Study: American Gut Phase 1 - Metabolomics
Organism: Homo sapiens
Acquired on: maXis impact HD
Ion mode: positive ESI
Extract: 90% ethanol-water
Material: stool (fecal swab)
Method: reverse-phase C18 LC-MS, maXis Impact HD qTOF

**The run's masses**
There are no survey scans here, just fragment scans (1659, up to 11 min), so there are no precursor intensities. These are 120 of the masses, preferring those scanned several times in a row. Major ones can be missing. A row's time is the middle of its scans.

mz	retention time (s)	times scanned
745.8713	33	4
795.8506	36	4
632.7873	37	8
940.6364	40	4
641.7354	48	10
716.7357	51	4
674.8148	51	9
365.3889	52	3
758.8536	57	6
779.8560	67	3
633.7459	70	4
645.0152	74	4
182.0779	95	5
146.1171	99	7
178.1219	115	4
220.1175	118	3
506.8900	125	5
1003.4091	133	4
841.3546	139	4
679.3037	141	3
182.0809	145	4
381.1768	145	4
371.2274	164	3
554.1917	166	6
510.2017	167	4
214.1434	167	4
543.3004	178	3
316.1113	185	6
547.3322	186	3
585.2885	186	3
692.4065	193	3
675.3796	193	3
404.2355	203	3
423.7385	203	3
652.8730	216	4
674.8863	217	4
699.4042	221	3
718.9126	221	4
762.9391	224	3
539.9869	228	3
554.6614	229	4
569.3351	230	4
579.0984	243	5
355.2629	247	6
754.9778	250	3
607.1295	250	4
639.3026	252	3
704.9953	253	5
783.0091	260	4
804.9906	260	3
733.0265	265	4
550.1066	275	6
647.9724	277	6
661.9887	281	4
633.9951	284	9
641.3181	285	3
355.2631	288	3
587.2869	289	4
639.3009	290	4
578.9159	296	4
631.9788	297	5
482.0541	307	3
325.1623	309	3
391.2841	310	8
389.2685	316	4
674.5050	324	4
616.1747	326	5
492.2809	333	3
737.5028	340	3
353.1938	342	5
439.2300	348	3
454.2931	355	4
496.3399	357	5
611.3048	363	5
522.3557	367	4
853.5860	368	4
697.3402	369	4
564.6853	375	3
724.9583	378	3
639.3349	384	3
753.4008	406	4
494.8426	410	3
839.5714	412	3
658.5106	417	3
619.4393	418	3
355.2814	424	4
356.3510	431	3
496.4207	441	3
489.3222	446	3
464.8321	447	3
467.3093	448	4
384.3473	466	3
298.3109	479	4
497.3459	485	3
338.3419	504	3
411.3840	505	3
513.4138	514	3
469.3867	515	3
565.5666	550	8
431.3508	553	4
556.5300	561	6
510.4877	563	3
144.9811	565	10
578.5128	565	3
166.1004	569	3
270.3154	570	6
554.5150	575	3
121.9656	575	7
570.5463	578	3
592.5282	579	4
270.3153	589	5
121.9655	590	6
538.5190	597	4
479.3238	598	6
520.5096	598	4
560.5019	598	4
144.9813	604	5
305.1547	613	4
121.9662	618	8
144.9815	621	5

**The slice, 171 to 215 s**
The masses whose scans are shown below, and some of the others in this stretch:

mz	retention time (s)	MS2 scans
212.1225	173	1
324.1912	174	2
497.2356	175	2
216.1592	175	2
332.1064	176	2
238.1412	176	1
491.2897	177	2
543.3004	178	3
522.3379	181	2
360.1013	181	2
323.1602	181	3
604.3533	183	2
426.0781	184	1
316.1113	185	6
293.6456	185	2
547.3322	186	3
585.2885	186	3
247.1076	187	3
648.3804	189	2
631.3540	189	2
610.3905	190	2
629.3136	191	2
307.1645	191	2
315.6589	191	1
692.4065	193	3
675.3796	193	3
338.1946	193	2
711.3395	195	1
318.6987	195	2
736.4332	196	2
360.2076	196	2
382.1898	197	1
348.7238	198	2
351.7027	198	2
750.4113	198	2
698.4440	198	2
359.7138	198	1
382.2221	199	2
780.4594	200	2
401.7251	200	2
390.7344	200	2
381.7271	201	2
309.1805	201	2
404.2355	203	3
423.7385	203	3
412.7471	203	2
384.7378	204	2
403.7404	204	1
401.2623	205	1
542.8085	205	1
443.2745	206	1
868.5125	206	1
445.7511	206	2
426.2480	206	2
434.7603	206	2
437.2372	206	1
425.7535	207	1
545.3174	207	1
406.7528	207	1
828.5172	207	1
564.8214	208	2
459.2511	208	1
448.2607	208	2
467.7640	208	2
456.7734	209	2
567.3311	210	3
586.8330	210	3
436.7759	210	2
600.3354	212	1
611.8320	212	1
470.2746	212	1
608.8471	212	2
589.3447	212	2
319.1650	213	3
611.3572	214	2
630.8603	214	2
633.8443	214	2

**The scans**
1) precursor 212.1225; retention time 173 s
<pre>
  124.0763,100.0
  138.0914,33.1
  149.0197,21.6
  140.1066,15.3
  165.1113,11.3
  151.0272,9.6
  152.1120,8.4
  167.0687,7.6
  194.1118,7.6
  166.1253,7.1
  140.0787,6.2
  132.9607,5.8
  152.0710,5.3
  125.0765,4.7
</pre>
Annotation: No annotation.

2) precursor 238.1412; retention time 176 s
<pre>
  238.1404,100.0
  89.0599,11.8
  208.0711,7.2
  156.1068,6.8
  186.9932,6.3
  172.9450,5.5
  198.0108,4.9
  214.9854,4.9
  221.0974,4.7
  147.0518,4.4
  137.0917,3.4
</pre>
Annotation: The ion is C11H21NNaO3+. Another ion of the same compound would help confirm this.

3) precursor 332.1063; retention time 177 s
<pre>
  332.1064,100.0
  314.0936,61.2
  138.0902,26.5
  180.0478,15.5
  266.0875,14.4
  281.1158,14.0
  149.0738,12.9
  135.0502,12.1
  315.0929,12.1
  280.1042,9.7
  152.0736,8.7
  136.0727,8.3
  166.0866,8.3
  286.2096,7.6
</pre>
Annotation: Best ion formula, uncertain: C16H18N3O3S+.

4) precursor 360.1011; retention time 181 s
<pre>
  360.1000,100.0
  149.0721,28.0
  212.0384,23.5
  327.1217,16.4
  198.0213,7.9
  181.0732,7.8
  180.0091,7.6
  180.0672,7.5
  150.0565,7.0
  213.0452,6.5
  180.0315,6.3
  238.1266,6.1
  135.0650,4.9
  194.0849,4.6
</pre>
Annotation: The ion is C17H18N3O4S+. Estimated probability 0.96.
Fragment ions:
  360.1000 = C17H18N3O4S+ precursor
  327.1217 = C17H17N3O4+•
  212.0384 = C9H10NO3S+ (C8H8N2O lost)
  198.0213 = C8H8NO3S+ (C9H10N2O lost)
  181.0732 = C9H11NO3+•
  180.0672 = C12H8N2+•
  180.0315 = C5H10NO4S+ (C12H8N2 lost)
  135.0650 = C5H11O4+

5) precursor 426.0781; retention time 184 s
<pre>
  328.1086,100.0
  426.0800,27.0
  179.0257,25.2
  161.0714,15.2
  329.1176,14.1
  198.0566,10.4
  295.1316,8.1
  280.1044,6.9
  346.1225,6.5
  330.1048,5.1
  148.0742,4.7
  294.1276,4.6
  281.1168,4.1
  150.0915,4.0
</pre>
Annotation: Ion C17H20N3O6S2+, likely [M+H]+ of C17H19N3O6S2; structure open.

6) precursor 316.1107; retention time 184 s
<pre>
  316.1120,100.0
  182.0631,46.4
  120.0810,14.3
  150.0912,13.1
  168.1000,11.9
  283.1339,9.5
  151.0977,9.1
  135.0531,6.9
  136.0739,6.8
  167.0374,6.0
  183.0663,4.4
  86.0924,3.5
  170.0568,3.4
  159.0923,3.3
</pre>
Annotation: [M+H]+ of C16H17N3O2S; best candidate, uncertain: 5-O-Desmethyl Omeprazole Sulfide, COc1c(C)cnc(CSc2nc3ccc(O)cc3[nH]2)c1C. A better scan would help confirm this. Estimated probability 0.65.
Fragment ions:
  316.1120 = C16H18N3O2S+ precursor
  182.0631 = C9H12NOS+ (C7H6N2O lost)
  159.0923 = C10H11N2+ (C6H7NO2S lost)
  150.0912 = C9H12NO+ (C7H6N2OS lost)
  120.0810 = C8H10N+ (C8H8N2O2S lost)
Possible structures for C16H17N3O2S [M+H]+ (probability):
  5-O-Desmethyl Omeprazole Sulfide, COc1c(C)cnc(CSc2nc3ccc(O)cc3[nH]2)c1C (0.65)
  other (0.35)

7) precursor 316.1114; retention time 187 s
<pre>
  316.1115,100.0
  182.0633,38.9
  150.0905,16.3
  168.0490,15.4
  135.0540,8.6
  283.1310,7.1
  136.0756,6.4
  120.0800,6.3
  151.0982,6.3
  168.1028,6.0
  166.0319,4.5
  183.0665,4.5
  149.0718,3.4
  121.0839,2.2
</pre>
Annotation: Ion C16H18N3O2S+, likely [M+H]+ of C16H17N3O2S; structure open. Estimated probability 0.97. Class: Benzimidazoles.
Fragment ions:
  316.1115 = C16H18N3O2S+ precursor
  283.1310 = C16H17N3O2+•
  182.0633 = C9H12NOS+ (C7H6N2O lost)
  166.0319 = C8H8NOS+ (C8H10N2O lost)
  151.0982 = C9H13NO+•
  150.0905 = C9H12NO+ (C7H6N2OS lost)
  136.0756 = C8H10NO+ (C8H8N2OS lost)
  120.0800 = C8H10N+ (C8H8N2O2S lost)
Possible structures for C16H17N3O2S [M+H]+ (probability):
  5-O-Desmethyl Omeprazole Sulfide, COc1c(C)cnc(CSc2nc3ccc(O)cc3[nH]2)c1C (0.48)
  Omeprazole 4-desmethylthioether, COc1ccc2nc(SCc3[nH]cc(C)c(=O)c3C)[nH]c2c1 (0.08)
  other (0.44)

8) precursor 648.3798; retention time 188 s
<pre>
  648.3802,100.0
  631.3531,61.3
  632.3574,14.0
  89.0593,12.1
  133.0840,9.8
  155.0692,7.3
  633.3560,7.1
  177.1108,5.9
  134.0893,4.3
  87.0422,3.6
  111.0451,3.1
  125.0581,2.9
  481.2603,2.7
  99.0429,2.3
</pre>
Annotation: Ion C28H58NO15+, likely [M+NH4]+ of C28H54O15; structure open. Estimated probability 0.92.
Fragment ions:
  648.3802 = C28H58NO15+ precursor
  631.3531 = C28H55O15+ (NH3 lost)
  155.0692 = C8H11O3+
  89.0593 = C4H9O2+
Possible structures for C28H54O15 [M+NH4]+ (probability):
  OCCOCCOCCOCCOCCOCCOC1COC2C(OCCOCCOCCOCCOCCO)COC12 (in silico) (0.08)
  O=C(O)CCCCC(=O)OCCOCCOCCOCCOCCOCCOCCOCCOCCOCCOCCO (0.05)
  other (0.87)

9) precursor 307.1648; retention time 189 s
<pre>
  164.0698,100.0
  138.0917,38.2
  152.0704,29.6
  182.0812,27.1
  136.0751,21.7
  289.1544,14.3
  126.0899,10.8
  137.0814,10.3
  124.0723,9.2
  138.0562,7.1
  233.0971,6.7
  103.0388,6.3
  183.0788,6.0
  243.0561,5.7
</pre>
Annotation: The ion is C16H23N2O4+. Estimated probability 0.99.
Fragment ions:
  289.1544 = C16H21N2O3+ (H2O lost)
  182.0812 = C9H12NO3+ (C7H11NO lost)
  164.0698 = C9H10NO2+ (C7H13NO2 lost)
  152.0704 = C8H10NO2+ (C8H13NO2 lost)
  138.0917 = C8H12NO+ (C8H11NO3 lost)
  136.0751 = C8H10NO+ (C8H13NO3 lost)
  103.0388 = C4H7O3+

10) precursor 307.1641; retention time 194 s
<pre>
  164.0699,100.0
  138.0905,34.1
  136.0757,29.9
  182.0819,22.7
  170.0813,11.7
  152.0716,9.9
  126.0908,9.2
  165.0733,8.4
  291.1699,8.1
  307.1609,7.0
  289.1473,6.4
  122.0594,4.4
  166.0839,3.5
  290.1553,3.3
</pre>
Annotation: The ion is C16H23N2O4+. Estimated probability 0.99.
Fragment ions:
  182.0819 = C9H12NO3+ (C7H11NO lost)
  170.0813 = C8H12NO3+ (C8H11NO lost)
  164.0699 = C9H10NO2+ (C7H13NO2 lost)
  138.0905 = C8H12NO+ (C8H11NO3 lost)
  136.0757 = C8H10NO+ (C8H13NO3 lost)
  126.0908 = C7H12NO+ (C9H11NO3 lost)
  122.0594 = C7H8NO+ (C9H15NO3 lost)

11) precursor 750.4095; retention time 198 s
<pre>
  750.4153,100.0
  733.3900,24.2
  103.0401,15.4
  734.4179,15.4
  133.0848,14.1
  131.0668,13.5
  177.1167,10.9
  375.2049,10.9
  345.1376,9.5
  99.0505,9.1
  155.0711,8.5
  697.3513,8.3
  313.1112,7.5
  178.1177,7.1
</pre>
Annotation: Unassigned.

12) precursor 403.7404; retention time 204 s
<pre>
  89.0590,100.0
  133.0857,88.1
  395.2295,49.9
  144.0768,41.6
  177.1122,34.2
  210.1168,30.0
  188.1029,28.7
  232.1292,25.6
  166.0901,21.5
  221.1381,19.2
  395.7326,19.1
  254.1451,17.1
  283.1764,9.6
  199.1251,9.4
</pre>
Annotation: Fragments with one fitting formula: 89.0590 C4H9O2+. Commonly read as 89.0590 (polyethylene glycol unit), though other structures fit.

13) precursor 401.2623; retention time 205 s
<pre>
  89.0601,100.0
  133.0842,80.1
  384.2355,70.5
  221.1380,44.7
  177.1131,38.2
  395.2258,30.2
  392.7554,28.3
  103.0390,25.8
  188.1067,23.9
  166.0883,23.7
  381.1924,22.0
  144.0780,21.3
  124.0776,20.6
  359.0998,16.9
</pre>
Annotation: Losses from the precursor: NH3 to 384.2355. Fragments with one fitting formula: 103.0390 C4H7O3+, 89.0601 C4H9O2+. Commonly read as 89.0601 (polyethylene glycol unit), though other structures fit.

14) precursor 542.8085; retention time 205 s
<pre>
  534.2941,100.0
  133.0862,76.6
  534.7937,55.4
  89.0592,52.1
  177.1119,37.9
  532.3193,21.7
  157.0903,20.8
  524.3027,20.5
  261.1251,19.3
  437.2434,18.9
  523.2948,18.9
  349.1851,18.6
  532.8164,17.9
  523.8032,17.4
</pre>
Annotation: Fragments with one fitting formula: 133.0862 C6H13O3+, 89.0592 C4H9O2+. Commonly read as 133.0862 (polyethylene glycol unit), 89.0592 (polyethylene glycol unit), though other structures fit.

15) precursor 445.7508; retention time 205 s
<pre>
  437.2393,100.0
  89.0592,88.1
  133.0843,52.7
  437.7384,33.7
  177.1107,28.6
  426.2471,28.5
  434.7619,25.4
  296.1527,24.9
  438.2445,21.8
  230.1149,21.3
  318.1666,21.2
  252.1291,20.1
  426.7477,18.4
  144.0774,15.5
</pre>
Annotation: Fragments with one fitting formula: 89.0592 C4H9O2+. Commonly read as 89.0592 (polyethylene glycol unit), though other structures fit.

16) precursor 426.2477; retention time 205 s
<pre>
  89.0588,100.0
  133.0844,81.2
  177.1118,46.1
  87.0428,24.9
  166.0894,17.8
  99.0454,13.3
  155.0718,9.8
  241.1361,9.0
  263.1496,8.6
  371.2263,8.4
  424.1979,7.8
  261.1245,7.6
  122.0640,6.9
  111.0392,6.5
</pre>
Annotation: Fragments with one fitting formula: 89.0588 C4H9O2+. Commonly read as 89.0588 (polyethylene glycol unit), though other structures fit.

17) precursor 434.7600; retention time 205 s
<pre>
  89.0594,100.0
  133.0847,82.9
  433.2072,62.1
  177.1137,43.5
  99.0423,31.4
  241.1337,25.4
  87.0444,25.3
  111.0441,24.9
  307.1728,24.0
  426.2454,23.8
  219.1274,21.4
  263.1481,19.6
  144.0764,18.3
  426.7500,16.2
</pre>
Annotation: Fragments with one fitting formula: 111.0441 C6H7O2+, 89.0594 C4H9O2+, 87.0444 C4H7O2+. Commonly read as 89.0594 (polyethylene glycol unit), though other structures fit.

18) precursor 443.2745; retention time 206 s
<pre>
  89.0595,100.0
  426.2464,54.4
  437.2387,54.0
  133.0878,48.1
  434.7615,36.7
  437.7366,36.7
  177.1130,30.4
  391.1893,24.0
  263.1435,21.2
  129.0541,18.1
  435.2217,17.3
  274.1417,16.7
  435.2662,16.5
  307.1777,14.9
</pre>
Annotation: Losses from the precursor: NH3 to 426.2464. Fragments with one fitting formula: 89.0595 C4H9O2+. Commonly read as 89.0595 (polyethylene glycol unit), though other structures fit.

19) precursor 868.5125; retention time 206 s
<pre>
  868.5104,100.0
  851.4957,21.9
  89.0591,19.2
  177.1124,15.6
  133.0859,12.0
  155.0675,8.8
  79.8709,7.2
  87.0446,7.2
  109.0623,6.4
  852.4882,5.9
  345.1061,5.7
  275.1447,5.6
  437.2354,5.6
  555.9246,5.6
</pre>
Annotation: Fragments with one fitting formula: 133.0859 C6H13O3+, 89.0591 C4H9O2+, 87.0446 C4H7O2+. Commonly read as 133.0859 (polyethylene glycol unit), 89.0591 (polyethylene glycol unit), though other structures fit.

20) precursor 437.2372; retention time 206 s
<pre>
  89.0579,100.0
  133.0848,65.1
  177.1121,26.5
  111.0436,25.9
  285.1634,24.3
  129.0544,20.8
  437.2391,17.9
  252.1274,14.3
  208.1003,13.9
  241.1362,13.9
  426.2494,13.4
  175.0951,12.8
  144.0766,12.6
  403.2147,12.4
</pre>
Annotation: Best ion formula, uncertain: C18H38NaO10+.

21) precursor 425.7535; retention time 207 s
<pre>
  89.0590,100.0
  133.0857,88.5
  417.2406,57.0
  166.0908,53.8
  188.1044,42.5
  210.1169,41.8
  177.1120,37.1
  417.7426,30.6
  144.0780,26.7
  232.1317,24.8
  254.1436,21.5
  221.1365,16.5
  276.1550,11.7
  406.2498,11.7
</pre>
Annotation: Fragments with one fitting formula: 89.0590 C4H9O2+. Commonly read as 89.0590 (polyethylene glycol unit), though other structures fit.

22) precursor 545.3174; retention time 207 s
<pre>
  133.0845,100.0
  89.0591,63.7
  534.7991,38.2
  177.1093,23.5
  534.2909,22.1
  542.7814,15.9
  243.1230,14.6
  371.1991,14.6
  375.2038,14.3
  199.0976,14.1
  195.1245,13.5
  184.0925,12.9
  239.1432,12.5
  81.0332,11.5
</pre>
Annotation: Best ion formula, uncertain: C24H49O13+. A better scan would help confirm this.

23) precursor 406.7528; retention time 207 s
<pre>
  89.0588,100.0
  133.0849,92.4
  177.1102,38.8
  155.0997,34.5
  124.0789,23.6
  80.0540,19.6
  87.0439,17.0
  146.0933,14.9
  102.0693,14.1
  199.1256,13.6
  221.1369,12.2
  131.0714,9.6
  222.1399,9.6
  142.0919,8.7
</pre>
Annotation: Fragments with one fitting formula: 89.0588 C4H9O2+, 87.0439 C4H7O2+. Commonly read as 89.0588 (polyethylene glycol unit), though other structures fit.

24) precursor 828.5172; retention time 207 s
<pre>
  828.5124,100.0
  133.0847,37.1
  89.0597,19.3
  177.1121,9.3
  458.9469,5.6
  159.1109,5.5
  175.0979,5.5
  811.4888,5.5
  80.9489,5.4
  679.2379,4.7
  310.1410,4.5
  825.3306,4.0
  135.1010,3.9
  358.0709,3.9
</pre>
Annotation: [M+NH4]+ of C36H74O19, probably OCCOCCOCCOCCOCCOCCOCCOCCOCCOCCOCCOCCOCCOCCOCCOCCOCCOCCO. Estimated probability 0.71.
Fragment ions:
  828.5124 = C36H78NO19+ precursor
  811.4888 = C36H75O19+ (NH3 lost)
  310.1410 = C16H22O6+•
  175.0979 = C11H13NO+•
  135.1010 = C6H15O3+
  133.0847 = C6H13O3+
  89.0597 = C4H9O2+
Possible structures for C36H74O19 [M+NH4]+ (probability):
  OCCOCCOCCOCCOCCOCCOCCOCCOCCOCCOCCOCCOCCOCCOCCOCCOCCOCCO (0.71)
  other (0.29)

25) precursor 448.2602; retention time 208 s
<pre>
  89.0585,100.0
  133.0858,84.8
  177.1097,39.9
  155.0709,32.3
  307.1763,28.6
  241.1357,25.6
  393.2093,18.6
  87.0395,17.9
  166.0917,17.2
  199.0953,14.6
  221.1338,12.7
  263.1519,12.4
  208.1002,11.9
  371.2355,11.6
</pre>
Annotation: Fragments with one fitting formula: 155.0709 C8H11O3+, 133.0858 C6H13O3+. Commonly read as 133.0858 (polyethylene glycol unit), though other structures fit.

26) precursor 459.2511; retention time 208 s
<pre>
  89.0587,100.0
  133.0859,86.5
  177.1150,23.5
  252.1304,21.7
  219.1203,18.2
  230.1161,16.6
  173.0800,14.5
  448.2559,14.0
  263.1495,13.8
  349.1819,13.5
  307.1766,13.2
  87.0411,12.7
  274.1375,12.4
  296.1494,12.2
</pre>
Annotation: Fragments with one fitting formula: 133.0859 C6H13O3+, 89.0587 C4H9O2+. Commonly read as 133.0859 (polyethylene glycol unit), 89.0587 (polyethylene glycol unit), though other structures fit.

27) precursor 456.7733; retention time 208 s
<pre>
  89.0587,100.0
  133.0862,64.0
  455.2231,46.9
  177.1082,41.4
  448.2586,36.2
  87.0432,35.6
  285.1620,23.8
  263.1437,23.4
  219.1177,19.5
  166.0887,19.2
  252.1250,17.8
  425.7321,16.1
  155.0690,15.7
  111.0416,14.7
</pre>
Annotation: Losses from the precursor: CH5N to 425.7321. Fragments with one fitting formula: 133.0862 C6H13O3+, 89.0587 C4H9O2+, 87.0432 C4H7O2+. Commonly read as 133.0862 (polyethylene glycol unit), 89.0587 (polyethylene glycol unit), though other structures fit.

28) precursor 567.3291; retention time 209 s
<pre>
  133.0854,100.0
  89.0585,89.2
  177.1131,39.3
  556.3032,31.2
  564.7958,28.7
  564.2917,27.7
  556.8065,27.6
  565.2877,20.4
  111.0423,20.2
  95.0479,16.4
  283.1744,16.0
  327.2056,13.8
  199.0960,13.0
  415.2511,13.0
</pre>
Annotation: No confident match or formula.

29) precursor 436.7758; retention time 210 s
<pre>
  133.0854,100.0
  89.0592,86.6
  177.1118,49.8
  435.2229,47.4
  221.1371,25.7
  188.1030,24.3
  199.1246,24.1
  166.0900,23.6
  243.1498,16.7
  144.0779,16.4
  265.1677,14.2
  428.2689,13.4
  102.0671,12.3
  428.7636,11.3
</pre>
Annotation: Fragments with one fitting formula: 89.0592 C4H9O2+. Commonly read as 89.0592 (polyethylene glycol unit), though other structures fit.

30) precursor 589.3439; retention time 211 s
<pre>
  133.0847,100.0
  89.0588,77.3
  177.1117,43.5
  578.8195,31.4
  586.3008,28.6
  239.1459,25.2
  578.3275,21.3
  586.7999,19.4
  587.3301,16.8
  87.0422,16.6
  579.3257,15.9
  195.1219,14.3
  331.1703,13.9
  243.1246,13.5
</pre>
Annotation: Best ion formula, uncertain: C26H53O14+. A better scan would help confirm this. Estimated probability 0.77.
Fragment ions:
  195.1219 = C8H19O5+
  133.0847 = C6H13O3+
  89.0588 = C4H9O2+

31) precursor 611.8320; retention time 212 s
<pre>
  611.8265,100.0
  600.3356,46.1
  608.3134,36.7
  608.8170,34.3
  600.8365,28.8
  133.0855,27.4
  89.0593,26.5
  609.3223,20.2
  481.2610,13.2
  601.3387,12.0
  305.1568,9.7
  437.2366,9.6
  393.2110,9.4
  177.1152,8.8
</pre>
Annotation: Fragments with one fitting formula: 89.0593 C4H9O2+. Commonly read as 89.0593 (polyethylene glycol unit), though other structures fit.

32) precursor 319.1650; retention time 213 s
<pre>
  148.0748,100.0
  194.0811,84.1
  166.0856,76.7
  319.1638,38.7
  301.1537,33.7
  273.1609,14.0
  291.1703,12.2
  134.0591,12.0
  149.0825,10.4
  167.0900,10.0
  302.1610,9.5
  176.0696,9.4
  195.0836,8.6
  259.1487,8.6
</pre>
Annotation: Ion C17H23N2O4+, likely [M+H]+ of C17H22N2O4; structure open. Estimated probability 0.95.
Fragment ions:
  301.1537 = C17H21N2O3+ (H2O lost)
  291.1703 = C16H23N2O3+ (CO lost)
  273.1609 = C16H21N2O2+ (CH2O2 lost)
  194.0811 = C10H12NO3+ (C7H11NO lost)
  176.0696 = C10H10NO2+ (C7H13NO2 lost)
  166.0856 = C9H12NO2+ (C8H11NO2 lost)
  149.0825 = C9H11NO+•
  148.0748 = C9H10NO+ (C8H13NO3 lost)
  134.0591 = C8H8NO+ (C9H15NO3 lost)

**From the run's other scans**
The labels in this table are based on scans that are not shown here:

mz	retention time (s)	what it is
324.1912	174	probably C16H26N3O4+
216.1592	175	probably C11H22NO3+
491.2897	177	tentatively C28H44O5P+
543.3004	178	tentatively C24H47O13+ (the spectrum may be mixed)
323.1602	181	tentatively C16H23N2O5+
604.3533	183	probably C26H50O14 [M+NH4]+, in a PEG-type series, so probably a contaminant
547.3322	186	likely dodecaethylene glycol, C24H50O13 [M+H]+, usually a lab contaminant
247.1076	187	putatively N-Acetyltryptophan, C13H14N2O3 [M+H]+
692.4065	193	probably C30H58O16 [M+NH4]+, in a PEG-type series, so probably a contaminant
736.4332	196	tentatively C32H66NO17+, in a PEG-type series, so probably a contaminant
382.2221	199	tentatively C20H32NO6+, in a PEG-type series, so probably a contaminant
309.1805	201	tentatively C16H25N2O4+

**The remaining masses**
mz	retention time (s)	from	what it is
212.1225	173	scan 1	no label
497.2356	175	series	probably a PEG-type polymer or detergent, in a series with steps of C2H4O
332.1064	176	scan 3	tentatively C16H18N3O3S+
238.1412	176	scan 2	probably C11H21NNaO3+
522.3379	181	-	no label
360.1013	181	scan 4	C17H18N3O4S+
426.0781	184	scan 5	probably C17H19N3O6S2 [M+H]+
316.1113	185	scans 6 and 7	tentatively 5-O-Desmethyl Omeprazole Sulfide, C16H17N3O2S [M+H]+
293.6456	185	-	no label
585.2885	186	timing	probably [M+K]+ of the molecule that gives 547.3322 (likely dodecaethylene glycol), usually a lab contaminant
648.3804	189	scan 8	probably C28H54O15 [M+NH4]+, in a PEG-type series, so probably a contaminant
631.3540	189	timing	probably [M+H]+ of the molecule that gives 648.3804 (C28H54O15), in a PEG-type series, so probably a contaminant
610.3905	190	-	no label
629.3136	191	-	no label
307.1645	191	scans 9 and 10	C16H23N2O4+
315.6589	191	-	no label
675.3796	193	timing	probably [M+H]+ of the molecule that gives 692.4065 (C30H58O16), in a PEG-type series, so probably a contaminant
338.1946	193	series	probably a PEG-type polymer or detergent, in a series with steps of C2H4O
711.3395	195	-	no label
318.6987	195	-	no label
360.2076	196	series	probably a PEG-type polymer or detergent, in a series with steps of C2H4O
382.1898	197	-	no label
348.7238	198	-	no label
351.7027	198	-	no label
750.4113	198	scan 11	no label
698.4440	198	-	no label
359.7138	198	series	probably a PEG-type polymer or detergent, in a series with steps of C2H4O
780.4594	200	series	probably a PEG-type polymer or detergent, in a series with steps of C2H4O
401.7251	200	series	probably a PEG-type polymer or detergent, in a series with steps of C2H4O
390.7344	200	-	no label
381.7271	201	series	probably a PEG-type polymer or detergent, in a series with steps of C2H4O
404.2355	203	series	probably a PEG-type polymer or detergent, in a series with steps of C2H4O
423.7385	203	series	probably a PEG-type polymer or detergent, in a series with steps of C2H4O
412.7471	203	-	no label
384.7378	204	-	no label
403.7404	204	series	probably a PEG-type polymer or detergent, in a series with steps of C2H4O
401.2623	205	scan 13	no label
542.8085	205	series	probably a PEG-type polymer or detergent, in a series with steps of C2H4O
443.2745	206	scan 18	no label
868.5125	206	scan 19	no label
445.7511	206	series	probably a PEG-type polymer or detergent, in a series with steps of C2H4O
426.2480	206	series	probably a PEG-type polymer or detergent, in a series with steps of C2H4O
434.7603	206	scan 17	no label
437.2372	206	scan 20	tentatively C18H38NaO10+
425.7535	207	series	probably a PEG-type polymer or detergent, in a series with steps of C2H4O
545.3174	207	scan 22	tentatively C24H49O13+, in a PEG-type series, so probably a contaminant
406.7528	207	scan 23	no label
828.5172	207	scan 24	likely OCCOCCOCCOCCOCCOCCOCCOCCOCCOCCOCCOCCOCCOCCOCCOCCOCCOCCO, C36H74O19 [M+NH4]+, usually a lab contaminant
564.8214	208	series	probably a PEG-type polymer or detergent, in a series with steps of C2H4O
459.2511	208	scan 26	no label
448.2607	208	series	probably a PEG-type polymer or detergent, in a series with steps of C2H4O
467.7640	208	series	probably a PEG-type polymer or detergent, in a series with steps of C2H4O
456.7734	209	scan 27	no label
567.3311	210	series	probably a PEG-type polymer or detergent, in a series with steps of C2H4O
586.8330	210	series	probably a PEG-type polymer or detergent, in a series with steps of C2H4O
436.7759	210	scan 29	no label
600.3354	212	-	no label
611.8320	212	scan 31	no label
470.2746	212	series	probably a PEG-type polymer or detergent, in a series with steps of C2H4O
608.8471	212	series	probably a PEG-type polymer or detergent, in a series with steps of C2H4O
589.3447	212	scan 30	tentatively C26H53O14+, in a PEG-type series, so probably a contaminant
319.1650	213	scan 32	probably C17H22N2O4 [M+H]+
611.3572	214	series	probably a PEG-type polymer or detergent, in a series with steps of C2H4O
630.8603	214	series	probably a PEG-type polymer or detergent, in a series with steps of C2H4O
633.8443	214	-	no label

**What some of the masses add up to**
- At 186 s, 2 masses probably come from one molecule, likely dodecaethylene glycol (C24H50O13), usually a lab contaminant: 547.3322 [M+H]+ and 585.2885 [M+K]+.
- At 189 s, 2 masses probably come from one molecule, C28H54O15, in a PEG-type series, so probably a contaminant: 648.3804 [M+NH4]+ and 631.3540 [M+H]+.
- At 193 s, 2 masses probably come from one molecule, C30H58O16, in a PEG-type series, so probably a contaminant: 692.4065 [M+NH4]+ and 675.3796 [M+H]+.